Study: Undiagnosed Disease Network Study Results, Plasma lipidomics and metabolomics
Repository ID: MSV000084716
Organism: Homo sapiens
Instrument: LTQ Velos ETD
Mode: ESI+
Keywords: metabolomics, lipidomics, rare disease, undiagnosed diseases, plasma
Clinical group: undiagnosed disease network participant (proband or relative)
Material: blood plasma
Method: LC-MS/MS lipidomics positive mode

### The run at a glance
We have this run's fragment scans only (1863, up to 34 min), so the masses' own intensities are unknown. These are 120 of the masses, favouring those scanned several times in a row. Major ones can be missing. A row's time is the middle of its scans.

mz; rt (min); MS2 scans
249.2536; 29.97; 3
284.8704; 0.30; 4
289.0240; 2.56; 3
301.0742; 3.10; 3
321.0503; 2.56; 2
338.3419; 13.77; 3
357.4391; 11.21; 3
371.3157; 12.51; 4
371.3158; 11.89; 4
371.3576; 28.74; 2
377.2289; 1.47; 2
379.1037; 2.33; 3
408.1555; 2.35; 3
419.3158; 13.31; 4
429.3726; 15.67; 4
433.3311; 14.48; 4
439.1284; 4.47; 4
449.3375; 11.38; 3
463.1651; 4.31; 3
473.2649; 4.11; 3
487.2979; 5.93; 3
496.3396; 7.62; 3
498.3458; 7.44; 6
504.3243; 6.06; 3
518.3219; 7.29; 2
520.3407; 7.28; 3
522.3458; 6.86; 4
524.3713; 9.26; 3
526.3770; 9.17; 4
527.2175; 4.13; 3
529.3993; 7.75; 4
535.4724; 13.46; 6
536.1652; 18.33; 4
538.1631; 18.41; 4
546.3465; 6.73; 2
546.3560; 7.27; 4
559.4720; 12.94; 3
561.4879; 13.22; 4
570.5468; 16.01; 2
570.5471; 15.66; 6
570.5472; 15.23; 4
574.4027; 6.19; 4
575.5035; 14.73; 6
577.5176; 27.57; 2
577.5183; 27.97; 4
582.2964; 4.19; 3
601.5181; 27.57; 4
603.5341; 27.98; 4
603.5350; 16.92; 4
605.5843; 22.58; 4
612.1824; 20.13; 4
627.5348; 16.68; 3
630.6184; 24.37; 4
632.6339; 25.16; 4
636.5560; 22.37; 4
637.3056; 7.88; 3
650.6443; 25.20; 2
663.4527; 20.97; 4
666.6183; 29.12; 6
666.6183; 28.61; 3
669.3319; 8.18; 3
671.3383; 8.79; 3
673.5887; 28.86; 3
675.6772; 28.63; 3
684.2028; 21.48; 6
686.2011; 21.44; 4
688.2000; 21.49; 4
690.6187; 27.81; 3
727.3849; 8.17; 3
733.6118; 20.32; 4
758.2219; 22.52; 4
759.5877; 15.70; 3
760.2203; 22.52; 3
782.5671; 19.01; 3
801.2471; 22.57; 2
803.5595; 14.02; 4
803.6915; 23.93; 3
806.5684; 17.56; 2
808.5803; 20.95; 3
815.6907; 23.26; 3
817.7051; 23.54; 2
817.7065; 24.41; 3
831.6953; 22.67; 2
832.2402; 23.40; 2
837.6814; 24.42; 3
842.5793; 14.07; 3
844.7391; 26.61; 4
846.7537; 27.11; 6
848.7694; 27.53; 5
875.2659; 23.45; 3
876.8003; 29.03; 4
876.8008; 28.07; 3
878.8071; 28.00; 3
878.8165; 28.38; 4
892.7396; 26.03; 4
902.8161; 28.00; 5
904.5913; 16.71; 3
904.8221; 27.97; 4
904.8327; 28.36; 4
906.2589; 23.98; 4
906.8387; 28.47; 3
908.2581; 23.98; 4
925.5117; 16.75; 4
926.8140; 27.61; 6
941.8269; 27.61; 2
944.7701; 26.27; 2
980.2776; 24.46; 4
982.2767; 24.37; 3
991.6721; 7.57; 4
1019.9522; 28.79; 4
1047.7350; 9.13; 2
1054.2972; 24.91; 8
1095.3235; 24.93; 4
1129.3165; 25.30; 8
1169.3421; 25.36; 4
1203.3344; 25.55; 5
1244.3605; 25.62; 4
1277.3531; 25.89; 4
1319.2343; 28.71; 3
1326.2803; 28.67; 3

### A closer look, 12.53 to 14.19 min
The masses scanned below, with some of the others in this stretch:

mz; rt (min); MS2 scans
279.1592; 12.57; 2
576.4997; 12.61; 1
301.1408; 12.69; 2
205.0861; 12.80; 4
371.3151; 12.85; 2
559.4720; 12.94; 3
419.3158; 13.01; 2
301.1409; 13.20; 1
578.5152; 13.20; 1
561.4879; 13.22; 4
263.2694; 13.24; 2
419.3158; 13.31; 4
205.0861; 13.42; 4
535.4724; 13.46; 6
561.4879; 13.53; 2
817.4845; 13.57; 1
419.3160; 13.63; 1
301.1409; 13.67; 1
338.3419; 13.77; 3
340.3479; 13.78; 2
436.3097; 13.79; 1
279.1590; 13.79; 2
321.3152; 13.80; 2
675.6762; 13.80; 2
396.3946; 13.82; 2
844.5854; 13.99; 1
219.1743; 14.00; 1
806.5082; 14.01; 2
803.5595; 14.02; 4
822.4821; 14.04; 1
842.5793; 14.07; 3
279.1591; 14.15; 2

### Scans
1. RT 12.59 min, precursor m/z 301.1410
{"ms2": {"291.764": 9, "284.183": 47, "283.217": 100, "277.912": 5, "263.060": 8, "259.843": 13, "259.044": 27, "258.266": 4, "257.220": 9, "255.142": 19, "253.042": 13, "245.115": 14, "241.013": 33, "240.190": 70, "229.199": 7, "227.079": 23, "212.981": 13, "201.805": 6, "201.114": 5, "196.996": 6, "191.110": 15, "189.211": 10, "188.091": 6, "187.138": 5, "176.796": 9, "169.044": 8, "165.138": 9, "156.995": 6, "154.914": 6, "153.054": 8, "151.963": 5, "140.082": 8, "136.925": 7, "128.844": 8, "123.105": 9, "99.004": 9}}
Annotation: Best ion formula, uncertain: C16H22NaO4+. This scan alone may not settle the call. Much of the strong signal is not assigned to this ion.

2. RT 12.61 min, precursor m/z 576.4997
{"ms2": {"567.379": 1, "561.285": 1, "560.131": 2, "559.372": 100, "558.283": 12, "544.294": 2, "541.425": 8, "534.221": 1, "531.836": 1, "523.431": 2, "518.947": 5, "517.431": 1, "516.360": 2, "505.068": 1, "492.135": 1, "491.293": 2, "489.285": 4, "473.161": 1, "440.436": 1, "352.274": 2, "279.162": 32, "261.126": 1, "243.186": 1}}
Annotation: Best ion formula, uncertain: C36H66NO4+. This scan alone may not settle the call. Much of the strong signal is not assigned to this ion.

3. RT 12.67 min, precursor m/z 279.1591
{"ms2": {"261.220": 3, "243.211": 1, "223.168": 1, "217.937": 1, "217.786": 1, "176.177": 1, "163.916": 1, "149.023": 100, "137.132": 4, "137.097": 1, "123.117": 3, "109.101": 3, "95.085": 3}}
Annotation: [M+H]+ of C16H22O4; a weak lead is Dibutyl phthalate, CCCCOC(=O)c1ccccc1C(=O)OCCCC or something close to it. Likely class: Benzene and substituted derivatives.
Peak formulas, by exact mass:
137.132: C10H17+
149.023: C8H5O3+

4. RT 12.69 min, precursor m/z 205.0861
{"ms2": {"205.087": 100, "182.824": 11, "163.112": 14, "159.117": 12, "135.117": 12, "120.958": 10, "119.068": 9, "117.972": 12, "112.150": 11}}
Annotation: Best ion formula, uncertain: C12H13O3+. This scan alone may not settle the call.

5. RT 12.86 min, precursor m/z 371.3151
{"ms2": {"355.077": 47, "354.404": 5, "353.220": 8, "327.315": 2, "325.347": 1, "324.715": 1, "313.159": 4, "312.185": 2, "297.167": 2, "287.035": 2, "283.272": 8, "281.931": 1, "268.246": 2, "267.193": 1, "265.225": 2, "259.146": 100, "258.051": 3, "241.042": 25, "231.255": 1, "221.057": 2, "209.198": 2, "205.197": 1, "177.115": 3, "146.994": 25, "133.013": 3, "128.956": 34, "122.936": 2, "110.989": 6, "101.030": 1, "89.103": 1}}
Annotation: Composition C22H43O4+; not identified further. This scan alone may not settle the call. Much of the strong signal is not assigned to this ion.

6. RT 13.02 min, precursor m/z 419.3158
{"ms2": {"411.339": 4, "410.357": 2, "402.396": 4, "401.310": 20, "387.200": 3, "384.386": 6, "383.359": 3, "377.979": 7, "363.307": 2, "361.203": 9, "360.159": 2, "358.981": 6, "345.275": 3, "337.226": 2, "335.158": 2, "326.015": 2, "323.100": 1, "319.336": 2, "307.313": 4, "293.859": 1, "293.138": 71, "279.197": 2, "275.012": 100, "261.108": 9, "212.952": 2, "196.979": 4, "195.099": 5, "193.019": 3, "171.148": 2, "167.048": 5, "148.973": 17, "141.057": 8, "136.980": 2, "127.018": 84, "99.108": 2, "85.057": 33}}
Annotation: Best ion formula, uncertain: C26H43O4+. Much of the strong signal is not assigned to this ion.

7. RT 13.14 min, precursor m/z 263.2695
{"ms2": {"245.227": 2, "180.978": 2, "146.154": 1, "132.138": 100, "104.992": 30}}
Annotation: Best ion formula, uncertain: C14H35N2O2+. This scan alone may not settle the call.
Peak formulas, by exact mass:
132.138: C7H18NO+

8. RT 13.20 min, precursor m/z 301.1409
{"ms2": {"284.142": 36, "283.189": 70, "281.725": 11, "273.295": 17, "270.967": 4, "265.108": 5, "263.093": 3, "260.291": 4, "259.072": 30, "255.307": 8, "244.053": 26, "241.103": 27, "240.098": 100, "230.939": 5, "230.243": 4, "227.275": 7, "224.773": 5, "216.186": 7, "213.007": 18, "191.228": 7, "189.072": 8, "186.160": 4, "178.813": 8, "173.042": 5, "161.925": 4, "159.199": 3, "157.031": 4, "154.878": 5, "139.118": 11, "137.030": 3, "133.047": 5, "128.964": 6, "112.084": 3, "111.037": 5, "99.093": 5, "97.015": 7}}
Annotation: Composition C16H22NaO4+; not identified further. This ion alone may not settle the call. Much of the strong signal is not assigned to this ion.

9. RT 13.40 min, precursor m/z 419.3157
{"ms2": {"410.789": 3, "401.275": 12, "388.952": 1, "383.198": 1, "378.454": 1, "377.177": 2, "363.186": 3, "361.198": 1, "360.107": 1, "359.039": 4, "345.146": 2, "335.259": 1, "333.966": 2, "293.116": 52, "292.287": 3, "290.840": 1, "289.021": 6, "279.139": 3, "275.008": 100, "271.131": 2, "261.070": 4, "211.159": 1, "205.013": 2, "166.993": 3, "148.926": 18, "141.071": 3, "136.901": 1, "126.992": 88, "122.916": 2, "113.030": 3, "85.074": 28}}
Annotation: Composition C26H43O4+; not identified further. This scan alone may not settle the call. Much of the strong signal is not assigned to this ion.

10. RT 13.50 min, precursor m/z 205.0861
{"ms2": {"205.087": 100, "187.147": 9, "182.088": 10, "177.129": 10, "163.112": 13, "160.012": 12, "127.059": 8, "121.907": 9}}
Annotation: Composition C12H13O3+; not identified further. This scan alone may not settle the call.

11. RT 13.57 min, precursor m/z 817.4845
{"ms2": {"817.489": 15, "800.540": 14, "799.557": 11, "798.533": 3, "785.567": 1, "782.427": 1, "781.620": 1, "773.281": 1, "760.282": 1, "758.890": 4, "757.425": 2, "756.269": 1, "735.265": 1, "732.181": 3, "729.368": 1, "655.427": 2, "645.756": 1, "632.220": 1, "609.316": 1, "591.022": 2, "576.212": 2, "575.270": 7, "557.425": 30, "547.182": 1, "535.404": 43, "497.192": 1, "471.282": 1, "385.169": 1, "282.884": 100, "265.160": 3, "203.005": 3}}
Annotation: Composition C40H75NaO13P+; not identified further. This scan alone may not settle the call. Much of the strong signal is not assigned to this ion.

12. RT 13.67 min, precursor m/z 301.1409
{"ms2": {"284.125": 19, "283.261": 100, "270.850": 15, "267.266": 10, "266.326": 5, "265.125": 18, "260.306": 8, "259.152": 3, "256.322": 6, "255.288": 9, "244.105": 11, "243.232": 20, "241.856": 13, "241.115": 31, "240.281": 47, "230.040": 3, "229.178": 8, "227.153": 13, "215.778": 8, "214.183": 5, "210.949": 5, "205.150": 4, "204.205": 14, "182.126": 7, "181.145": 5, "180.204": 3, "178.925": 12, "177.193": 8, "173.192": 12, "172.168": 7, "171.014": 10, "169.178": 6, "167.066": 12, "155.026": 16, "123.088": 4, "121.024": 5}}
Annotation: Best ion formula, uncertain: C16H22NaO4+. This scan alone may not settle the call. Much of the strong signal is not assigned to this ion.

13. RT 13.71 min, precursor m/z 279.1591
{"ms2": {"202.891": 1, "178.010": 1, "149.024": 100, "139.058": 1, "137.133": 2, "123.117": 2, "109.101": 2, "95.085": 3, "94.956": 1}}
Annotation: [M+H]+ of C16H22O4; a weak lead is Dibutyl phthalate, CCCCOC(=O)c1ccccc1C(=O)OCCCC or something close to it. Likely class: Benzene and substituted derivatives.
Peak formulas, by exact mass:
149.024: C8H5O3+

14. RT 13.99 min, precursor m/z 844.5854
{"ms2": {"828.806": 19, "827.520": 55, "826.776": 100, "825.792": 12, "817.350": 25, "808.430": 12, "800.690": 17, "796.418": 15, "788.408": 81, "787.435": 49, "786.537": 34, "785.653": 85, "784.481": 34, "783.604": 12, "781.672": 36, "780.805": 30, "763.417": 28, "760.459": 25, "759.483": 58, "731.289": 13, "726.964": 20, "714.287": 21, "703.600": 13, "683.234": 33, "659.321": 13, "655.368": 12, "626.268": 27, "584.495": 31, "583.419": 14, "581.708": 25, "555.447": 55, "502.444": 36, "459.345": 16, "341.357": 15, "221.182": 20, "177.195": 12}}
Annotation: Best ion formula, uncertain: C49H83NO8P+. This scan alone may not settle the call. Much of the strong signal is not assigned to this ion.

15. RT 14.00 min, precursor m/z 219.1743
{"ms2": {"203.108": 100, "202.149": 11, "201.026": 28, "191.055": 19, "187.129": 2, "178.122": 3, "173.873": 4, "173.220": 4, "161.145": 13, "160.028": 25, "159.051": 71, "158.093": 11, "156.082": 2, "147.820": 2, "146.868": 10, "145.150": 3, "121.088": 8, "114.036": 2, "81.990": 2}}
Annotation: Best ion formula, uncertain: C15H23O+. This scan alone may not settle the call. Much of the strong signal is not assigned to this ion.

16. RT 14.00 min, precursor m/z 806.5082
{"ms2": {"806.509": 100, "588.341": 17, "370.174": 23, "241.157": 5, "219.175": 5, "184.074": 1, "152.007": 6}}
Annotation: [M+Na]+ of C48H69N3O6; a weak lead is CC(C)Cc1cc(Cn2c(=O)n(Cc3cc(CC(C)C)c(O)c(C(C)(C)C)c3)c(=O)n(Cc3cc(CC(C)C)c(O)c(C(C)(C)C)c3)c2=O)cc(C(C)(C)C)c1O or something close to it. Likely class: Benzene and substituted derivatives.
Peak formulas, by exact mass:
152.007: C3H3N3NaO3+
219.175: C15H23O+
241.157: C15H22NaO+
370.174: C18H25N3NaO4+
806.509: C48H69N3NaO6+ precursor

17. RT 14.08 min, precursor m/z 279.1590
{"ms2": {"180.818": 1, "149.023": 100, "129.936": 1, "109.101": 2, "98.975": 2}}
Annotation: Ion C16H23O4+, likely [M+H]+ of C16H22O4; structure open. Likely class: Benzene and substituted derivatives.
Peak formulas, by exact mass:
149.023: C8H5O3+

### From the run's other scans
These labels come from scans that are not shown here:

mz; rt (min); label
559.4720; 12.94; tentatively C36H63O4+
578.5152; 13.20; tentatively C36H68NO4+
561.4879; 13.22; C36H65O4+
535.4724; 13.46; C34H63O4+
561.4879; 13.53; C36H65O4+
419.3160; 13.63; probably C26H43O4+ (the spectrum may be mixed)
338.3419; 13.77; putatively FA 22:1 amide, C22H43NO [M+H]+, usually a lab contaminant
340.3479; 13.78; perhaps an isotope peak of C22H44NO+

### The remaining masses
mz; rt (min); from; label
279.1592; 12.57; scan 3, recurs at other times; tentatively Dibutyl phthalate or an isomer, C16H22O4 [M+H]+, usually a lab contaminant (perhaps background, or a peak's tail)
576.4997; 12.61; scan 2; tentatively C36H66NO4+ (the spectrum may be mixed)
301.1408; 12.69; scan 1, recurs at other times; tentatively C16H22NaO4+ (the spectrum may be mixed) (perhaps background, or a peak's tail)
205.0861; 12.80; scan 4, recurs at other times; tentatively C12H13O3+ (perhaps background, or a peak's tail)
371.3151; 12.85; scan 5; probably C22H43O4+ (the spectrum may be mixed)
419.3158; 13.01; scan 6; tentatively C26H43O4+ (the spectrum may be mixed)
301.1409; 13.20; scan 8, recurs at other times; probably C16H22NaO4+ (the spectrum may be mixed) (perhaps background, or a peak's tail)
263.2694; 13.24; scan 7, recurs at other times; tentatively C14H35N2O2+ (perhaps background, or a peak's tail)
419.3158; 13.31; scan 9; probably C26H43O4+ (the spectrum may be mixed)
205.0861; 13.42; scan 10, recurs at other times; probably C12H13O3+ (perhaps background, or a peak's tail)
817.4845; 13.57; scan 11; probably C40H75NaO13P+ (the spectrum may be mixed)
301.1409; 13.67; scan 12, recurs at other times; tentatively C16H22NaO4+ (the spectrum may be mixed) (perhaps background, or a peak's tail)
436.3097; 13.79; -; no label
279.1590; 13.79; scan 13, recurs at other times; tentatively Dibutyl phthalate or an isomer, C16H22O4 [M+H]+, usually a lab contaminant (perhaps background, or a peak's tail)
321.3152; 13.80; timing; probably [M+H-NH3]+ of the molecule that gives 338.3419 (putatively FA 22:1 amide), usually a lab contaminant
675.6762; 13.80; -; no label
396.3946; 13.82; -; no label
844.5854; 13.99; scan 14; tentatively C49H83NO8P+ (the spectrum may be mixed)
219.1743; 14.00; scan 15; tentatively C15H23O+ (the spectrum may be mixed)
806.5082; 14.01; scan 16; tentatively CC(C)Cc1cc(Cn2c(=O)n(Cc3cc(CC(C)C)c(O)c(C(C)(C)C)c3)c(=O)n(Cc3cc(CC(C)C)c(O)c(C(C)(C)C)c3)c2=O)cc(C(C)(C)C)c1O or an isomer, C48H69N3O6 [M+Na]+, usually a lab contaminant
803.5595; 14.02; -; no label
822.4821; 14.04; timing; probably [M+K]+ of the molecule that gives 806.5082 (C48H69N3O6), usually a lab contaminant
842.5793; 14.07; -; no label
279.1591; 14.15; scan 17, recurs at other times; probably C16H22O4 [M+H]+ (perhaps background, or a peak's tail)

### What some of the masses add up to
- At 13.77 min, 2 masses probably come from one molecule, putatively FA 22:1 amide (C22H43NO), usually a lab contaminant: 338.3419 [M+H]+ and 321.3152 [M+H-NH3]+.
- At 14.01 min, 2 masses probably come from one molecule, tentatively CC(C)Cc1cc(Cn2c(=O)n(Cc3cc(CC(C)C)c(O)c(C(C)(C)C)c3)c(=O)n(Cc3cc(CC(C)C)c(O)c(C(C)(C)C)c3)c2=O)cc(C(C)(C)C)c1O or an isomer (C48H69N3O6), usually a lab contaminant: 806.5082 [M+Na]+ and 822.4821 [M+K]+.